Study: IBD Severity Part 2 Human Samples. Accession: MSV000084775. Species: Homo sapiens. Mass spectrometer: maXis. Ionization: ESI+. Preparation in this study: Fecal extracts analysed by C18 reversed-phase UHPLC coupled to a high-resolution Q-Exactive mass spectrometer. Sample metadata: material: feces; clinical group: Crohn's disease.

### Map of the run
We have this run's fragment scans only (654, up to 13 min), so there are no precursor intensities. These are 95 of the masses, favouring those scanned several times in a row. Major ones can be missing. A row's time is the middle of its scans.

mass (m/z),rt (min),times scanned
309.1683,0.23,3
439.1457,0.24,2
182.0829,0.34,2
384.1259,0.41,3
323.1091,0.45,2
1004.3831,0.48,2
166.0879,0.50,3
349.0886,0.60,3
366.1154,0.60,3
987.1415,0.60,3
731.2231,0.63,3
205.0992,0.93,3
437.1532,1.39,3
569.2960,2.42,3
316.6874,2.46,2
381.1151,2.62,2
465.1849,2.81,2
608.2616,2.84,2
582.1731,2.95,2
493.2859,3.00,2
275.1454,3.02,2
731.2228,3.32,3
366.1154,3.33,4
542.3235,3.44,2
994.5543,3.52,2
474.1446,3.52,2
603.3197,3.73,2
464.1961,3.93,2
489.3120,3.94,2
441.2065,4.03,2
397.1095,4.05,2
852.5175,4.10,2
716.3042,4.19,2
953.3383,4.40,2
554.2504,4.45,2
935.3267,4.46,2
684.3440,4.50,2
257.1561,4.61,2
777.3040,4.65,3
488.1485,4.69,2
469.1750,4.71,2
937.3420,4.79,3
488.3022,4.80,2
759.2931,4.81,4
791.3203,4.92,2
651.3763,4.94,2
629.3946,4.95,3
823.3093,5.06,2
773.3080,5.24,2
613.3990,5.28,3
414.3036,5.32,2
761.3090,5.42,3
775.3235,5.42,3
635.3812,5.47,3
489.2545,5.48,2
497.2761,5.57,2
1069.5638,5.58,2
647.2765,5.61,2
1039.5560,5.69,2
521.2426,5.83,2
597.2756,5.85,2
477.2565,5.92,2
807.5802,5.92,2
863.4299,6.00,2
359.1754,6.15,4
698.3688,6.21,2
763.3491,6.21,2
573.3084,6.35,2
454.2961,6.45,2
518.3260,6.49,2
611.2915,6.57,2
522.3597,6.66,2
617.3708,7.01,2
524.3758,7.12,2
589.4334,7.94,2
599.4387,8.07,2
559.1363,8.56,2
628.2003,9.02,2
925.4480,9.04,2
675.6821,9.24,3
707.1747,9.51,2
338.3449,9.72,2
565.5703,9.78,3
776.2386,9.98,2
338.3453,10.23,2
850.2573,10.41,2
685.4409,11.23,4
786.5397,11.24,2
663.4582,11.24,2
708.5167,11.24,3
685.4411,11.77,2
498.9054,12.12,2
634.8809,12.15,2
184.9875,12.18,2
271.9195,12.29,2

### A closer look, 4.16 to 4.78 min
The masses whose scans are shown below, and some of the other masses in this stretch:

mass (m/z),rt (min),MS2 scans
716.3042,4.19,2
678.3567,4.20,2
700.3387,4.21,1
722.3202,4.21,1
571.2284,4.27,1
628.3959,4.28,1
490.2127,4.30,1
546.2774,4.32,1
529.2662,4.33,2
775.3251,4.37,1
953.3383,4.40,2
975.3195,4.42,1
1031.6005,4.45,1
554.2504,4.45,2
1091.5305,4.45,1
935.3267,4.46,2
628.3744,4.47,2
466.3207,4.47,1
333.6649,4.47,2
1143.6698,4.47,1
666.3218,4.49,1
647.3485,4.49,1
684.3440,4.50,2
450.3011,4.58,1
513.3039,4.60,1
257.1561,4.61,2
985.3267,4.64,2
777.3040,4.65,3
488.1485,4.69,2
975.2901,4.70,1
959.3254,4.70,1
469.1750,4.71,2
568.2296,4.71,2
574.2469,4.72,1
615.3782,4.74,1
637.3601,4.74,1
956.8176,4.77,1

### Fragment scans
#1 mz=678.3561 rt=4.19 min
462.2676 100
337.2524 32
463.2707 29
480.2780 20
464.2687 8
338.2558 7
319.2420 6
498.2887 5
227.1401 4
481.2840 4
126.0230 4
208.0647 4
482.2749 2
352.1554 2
Likely formula C32H55NO12S ([M+H]+, ion C32H56NO12S+).

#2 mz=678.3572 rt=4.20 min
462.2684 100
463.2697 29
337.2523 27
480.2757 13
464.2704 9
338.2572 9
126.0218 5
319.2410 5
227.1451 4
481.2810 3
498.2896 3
Likely formula C32H55NO12S ([M+H]+, ion C32H56NO12S+).
Peak formulas, by exact mass: 126.0218 = C2H8NO3S+ | 319.2410 = C24H31+ | 337.2523 = C24H33O+ | 462.2684 = C22H40NO9+ | 480.2757 = C29H38NO5+
Chance of each structure for C32H55NO12S [M+H]+: CC(CCC(=O)NCCS(=O)(=O)O)C1CCC2C3C(O)CC4CC(OC5OC(CO)C(O)C(O)C5O)CCC4(C)C3CC(O)C12C: 43% | something else: 57%

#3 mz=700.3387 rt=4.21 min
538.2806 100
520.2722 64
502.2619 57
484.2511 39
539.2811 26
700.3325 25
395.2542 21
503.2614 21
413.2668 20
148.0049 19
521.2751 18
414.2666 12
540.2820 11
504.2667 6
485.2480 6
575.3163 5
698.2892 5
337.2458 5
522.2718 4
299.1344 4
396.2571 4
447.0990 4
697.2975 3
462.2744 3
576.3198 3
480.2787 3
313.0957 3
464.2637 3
Comes out with scan 1, and together they fit one molecule, C32H55NO12S, as [M+H]+ there and [M+Na]+ here. [M+Na]+ of C32H55NO12S; a weak lead is CC(CCC(=O)NCCS(=O)(=O)O)C1CCC2C3C(O)CC4CC(OC5OC(CO)C(O)C(O)C5O)CCC4(C)C3CC(O)C12C or something close to it.
Peak formulas, by exact mass: 148.0049 = C2H7NNaO3S+ | 413.2668 = C24H38NaO4+ | 484.2511 = C22H39NNaO9+ | 538.2806 = C26H45NNaO7S+ (C6H10O5 lost) | 700.3325 = precursor

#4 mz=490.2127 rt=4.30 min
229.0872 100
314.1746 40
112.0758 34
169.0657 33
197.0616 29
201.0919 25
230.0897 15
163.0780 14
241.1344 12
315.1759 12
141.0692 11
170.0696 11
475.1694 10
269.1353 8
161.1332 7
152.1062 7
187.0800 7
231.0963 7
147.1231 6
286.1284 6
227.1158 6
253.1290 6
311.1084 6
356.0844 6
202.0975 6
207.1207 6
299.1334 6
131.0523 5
Low-mass fragments fit 161.1332 C12H17+, 112.0758 C6H10NO+. No formula scored well. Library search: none.

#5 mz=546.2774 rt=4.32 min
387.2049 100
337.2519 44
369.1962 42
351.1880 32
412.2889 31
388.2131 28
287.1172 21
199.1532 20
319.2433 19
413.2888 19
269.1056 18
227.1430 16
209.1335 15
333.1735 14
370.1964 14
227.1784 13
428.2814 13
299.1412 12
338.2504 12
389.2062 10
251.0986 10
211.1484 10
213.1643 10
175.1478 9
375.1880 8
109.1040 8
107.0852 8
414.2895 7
Ion formula probably C26H44NO9S+. Likely class: Steroids and steroid derivatives.
Peak formulas, by exact mass: 107.0852 = C8H11+ | 175.1478 = C13H19+ | 209.1335 = C16H17+ | 211.1484 = C16H19+ | 213.1643 = C16H21+ | 227.1430 = C16H19O+ | 251.0986 = C13H17NO2S+• | 269.1056 = C10H21O6S+ | 287.1172 = C10H23O7S+ | 319.2433 = C24H31+ | 333.1735 = C16H29O5S+ | 337.2519 = C24H33O+ | 338.2504 = C20H36NOS+ | 369.1962 = C19H31NO4S+• | 370.1964 = C23H30O2S+• | 387.2049 = C16H35O8S+ (C10H9NO lost) | 389.2062 = C18H31NO8+• | 412.2889 = C23H42NO3S+ (C3H2O6 lost) | 413.2888 = C23H41O6+ (C3H3NO3S lost)

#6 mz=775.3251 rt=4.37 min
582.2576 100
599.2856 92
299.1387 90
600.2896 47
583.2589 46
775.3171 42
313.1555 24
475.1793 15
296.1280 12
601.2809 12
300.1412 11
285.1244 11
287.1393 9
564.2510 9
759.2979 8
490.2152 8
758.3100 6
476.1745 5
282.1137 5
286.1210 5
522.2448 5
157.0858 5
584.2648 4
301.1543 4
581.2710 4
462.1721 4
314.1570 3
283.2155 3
Ion formula probably C40H47N4O12+.
Peak formulas, by exact mass: 157.0858 = C8H13O3+ | 282.1137 = C17H16NO3+ | 285.1244 = C16H17N2O3+ | 287.1393 = C16H19N2O3+ | 296.1280 = C18H18NO3+ | 299.1387 = C17H19N2O3+ | 313.1555 = C18H21N2O3+ | 564.2510 = C34H34N3O5+ | 582.2576 = C31H38N2O9+• | 775.3171 = precursor

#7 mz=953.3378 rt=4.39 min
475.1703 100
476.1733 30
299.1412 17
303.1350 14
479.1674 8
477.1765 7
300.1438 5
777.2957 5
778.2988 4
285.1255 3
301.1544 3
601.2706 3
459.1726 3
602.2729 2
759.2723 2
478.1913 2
Likely formula C45H52N4O19 ([M+H]+, ion C45H53N4O19+).
Peak formulas, by exact mass: 299.1412 = C20H17N3+• | 303.1350 = C16H19N2O4+ | 479.1674 = C22H27N2O10+

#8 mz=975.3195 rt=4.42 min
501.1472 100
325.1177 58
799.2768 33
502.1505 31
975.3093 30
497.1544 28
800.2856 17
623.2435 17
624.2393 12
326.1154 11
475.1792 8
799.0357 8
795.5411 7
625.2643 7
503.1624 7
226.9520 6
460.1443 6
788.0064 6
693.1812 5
Comes out with scan 7, and together they fit one molecule, C45H52N4O19, as [M+H]+ there and [M+Na]+ here. That would make the ion C45H52N4NaO19+.
Peak formulas, by exact mass: 325.1177 = C18H17N2O4+ | 326.1154 = C20H17NNaO2+ | 975.3093 = precursor

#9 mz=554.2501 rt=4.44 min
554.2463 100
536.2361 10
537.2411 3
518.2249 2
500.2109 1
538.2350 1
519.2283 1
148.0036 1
Mass differences fit H2O to 536.2361, 2 H2O to 518.2249. Tentative formulas, best first: C23H40NO14+, score 0.86. If right, neutral C23H39NO14, [M+H]+. Assuming C23H40NO14+: fragments: 536.2361 C23H38NO13+, 518.2249 C23H36NO12+. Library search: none.

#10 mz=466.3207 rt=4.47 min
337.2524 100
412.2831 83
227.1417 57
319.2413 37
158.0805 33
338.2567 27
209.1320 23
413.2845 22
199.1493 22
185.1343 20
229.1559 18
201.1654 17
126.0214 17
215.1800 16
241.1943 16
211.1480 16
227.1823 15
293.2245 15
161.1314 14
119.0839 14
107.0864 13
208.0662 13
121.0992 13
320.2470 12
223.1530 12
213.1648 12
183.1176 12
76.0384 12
No formula scored well. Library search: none.

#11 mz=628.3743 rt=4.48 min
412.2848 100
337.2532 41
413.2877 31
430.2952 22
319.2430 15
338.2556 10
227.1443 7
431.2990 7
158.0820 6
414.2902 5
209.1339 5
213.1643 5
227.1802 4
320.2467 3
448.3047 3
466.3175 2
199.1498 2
Likely formula C32H53NO11 ([M+H]+, ion C32H54NO11+).

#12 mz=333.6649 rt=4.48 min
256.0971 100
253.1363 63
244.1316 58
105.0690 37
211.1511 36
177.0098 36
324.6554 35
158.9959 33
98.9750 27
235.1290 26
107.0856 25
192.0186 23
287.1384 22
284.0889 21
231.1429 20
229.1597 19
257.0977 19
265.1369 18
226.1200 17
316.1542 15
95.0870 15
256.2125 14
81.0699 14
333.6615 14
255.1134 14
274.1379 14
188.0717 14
Low-mass fragments fit 107.0856 C8H11+, 81.0699 C6H9+. No formula scored well. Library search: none.

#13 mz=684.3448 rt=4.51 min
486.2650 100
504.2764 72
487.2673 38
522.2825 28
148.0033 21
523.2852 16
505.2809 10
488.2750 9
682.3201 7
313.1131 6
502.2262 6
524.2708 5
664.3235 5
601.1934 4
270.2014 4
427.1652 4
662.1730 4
Likely formula C32H55NO11S ([M+Na]+, ion C32H55NNaO11S+). Likely class: Steroids and steroid derivatives.
Peak formulas, by exact mass: 313.1131 = C11H21O10+ | 486.2650 = C26H41NNaO4S+ (C6H14O7 lost) | 502.2262 = C21H37NNaO11+ (C11H18S lost) | 504.2764 = C26H43NNaO5S+ (C6H12O6 lost)
Chance of each structure for C32H55NO11S [M+Na]+: CC(CCC(=O)NCCS(=O)(=O)O)C1CCC2C3CCC4CC(OC5OC(CO)C(O)C(O)C5O)CCC4(C)C3CC(O)C12C (in silico): 13% | CC(CCC(=O)NCCS(=O)(=O)O)C1CCC2C3C(O)CC4CC(OC5OC(CO)C(O)C(O)C5O)CCC4(C)C3CCC12C (in silico): 4% | something else: 83%

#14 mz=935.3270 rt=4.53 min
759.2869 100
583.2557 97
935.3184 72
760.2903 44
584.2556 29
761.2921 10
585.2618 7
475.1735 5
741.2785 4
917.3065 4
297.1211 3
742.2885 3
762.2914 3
Ion formula probably C45H51N4O18+.

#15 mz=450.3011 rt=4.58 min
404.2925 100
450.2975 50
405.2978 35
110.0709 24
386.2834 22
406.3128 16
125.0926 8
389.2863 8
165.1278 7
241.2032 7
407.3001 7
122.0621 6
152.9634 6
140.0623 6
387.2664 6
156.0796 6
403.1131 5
Mass differences fit CH2O2 to 404.2925. Low-mass fragments fit 165.1278 C11H17O+, 110.0709 C5H8N3+. Commonly read as 110.0709 (histidine immonium), though other structures fit. No formula scored well. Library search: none.

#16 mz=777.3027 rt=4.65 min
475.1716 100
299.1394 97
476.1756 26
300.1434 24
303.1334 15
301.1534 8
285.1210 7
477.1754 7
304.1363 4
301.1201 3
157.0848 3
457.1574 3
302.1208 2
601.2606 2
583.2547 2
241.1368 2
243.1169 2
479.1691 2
Likely formula C39H44N4O13 ([M+H]+, ion C39H45N4O13+).
Peak formulas, by exact mass: 299.1394 = C17H19N2O3+ | 303.1334 = C16H19N2O4+ | 475.1716 = C23H27N2O9+

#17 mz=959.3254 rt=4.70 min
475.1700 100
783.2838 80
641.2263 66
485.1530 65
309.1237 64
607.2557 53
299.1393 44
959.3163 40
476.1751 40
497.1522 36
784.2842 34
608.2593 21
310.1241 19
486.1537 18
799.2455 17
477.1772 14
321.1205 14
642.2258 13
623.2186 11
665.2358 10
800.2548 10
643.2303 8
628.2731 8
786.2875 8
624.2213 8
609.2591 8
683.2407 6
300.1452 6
Likely formula C45H52N4O18 ([M+Na]+, ion C45H52N4NaO18+).
Peak formulas, by exact mass: 299.1393 = C17H19N2O3+ | 309.1237 = C18H17N2O3+ | 959.3163 = precursor
Chance of each structure for C45H52N4O18 [M+Na]+: Bilirubin diglucuronide, C=CC1=C(C)C(=Cc2[nH]c(Cc3[nH]c(C=C4NC(=O)C(C)=C4C=C)c(C)c3CCC(=O)OC3OC(C(=O)O)C(O)C(O)C3O)c(CCC(=O)OC3OC(C(=O)O)C(O)C(O)C3O)c2C)NC1=O: 18% | something else: 82%

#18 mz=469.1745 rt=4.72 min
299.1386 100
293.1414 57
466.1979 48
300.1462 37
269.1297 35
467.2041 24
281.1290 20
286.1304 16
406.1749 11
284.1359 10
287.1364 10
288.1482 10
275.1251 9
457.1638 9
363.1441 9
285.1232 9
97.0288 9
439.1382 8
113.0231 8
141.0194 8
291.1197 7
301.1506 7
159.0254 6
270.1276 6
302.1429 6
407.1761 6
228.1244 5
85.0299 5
Low-mass fragments fit 113.0231 C5H5O3+, 97.0288 C5H5O2+. No formula scored well. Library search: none.

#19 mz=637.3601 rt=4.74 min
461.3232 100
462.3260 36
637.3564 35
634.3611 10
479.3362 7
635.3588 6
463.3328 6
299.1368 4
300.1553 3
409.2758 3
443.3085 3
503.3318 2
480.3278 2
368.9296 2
Likely formula C32H54O11 ([M+Na]+, ion C32H54NaO11+). Likely class: Steroids and steroid derivatives. Another ion of the same compound would help confirm this.
Peak formulas, by exact mass: 461.3232 = C26H46NaO5+ (C6H8O6 lost) | 637.3564 = precursor

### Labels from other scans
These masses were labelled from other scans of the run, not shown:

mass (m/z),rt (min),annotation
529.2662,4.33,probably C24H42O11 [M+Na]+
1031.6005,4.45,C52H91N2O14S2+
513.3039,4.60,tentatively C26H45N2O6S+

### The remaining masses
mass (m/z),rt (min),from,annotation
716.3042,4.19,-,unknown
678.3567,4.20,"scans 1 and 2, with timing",probably [M+H]+ of the molecule that gives 700.3387 (C32H55NO12S)
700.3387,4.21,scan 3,"tentatively CC(CCC(=O)NCCS(=O)(=O)O)C1CCC2C3C(O)CC4CC(OC5OC(CO)C(O)C(O)C5O)CCC4(C)C3CC(O)C12C or an isomer, C32H55NO12S [M+Na]+"
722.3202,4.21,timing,probably [M+2Na-H]+ of the molecule that gives 700.3387 (C32H55NO12S)
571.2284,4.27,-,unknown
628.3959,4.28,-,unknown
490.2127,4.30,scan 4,unknown
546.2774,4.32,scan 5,tentatively C26H44NO9S+
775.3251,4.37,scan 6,tentatively C40H47N4O12+
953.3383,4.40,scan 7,probably C45H52N4O19 [M+H]+
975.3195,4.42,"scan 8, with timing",probably [M+Na]+ of the molecule that gives 953.3383 (C45H52N4O19)
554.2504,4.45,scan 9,unknown
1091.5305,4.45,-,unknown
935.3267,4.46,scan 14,tentatively C45H51N4O18+
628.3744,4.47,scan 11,probably C32H53NO11 [M+H]+
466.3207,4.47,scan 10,unknown
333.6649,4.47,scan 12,unknown
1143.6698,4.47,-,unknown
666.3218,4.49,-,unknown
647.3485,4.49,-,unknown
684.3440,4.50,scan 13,probably C32H55NO11S [M+Na]+
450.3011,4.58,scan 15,unknown
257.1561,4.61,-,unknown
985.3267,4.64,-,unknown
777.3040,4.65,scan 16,probably C39H44N4O13 [M+H]+
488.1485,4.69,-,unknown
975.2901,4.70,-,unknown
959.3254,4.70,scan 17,probably C45H52N4O18 [M+Na]+
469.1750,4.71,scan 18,unknown
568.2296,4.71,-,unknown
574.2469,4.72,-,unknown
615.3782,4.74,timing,probably [M+H]+ of the molecule that gives 637.3601 (C32H54O11)
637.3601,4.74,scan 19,probably C32H54O11 [M+Na]+
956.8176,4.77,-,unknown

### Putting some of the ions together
- At 4.21 min, 3 masses probably come from one molecule, tentatively CC(CCC(=O)NCCS(=O)(=O)O)C1CCC2C3C(O)CC4CC(OC5OC(CO)C(O)C(O)C5O)CCC4(C)C3CC(O)C12C or an isomer (C32H55NO12S): 700.3387 [M+Na]+, 678.3567 [M+H]+ and 722.3202 [M+2Na-H]+.
- At 4.40 min, 2 masses probably come from one molecule, C45H52N4O19: 953.3383 [M+H]+ and 975.3195 [M+Na]+.
- At 4.74 min, 2 masses probably come from one molecule, C32H54O11: 637.3601 [M+Na]+ and 615.3782 [M+H]+.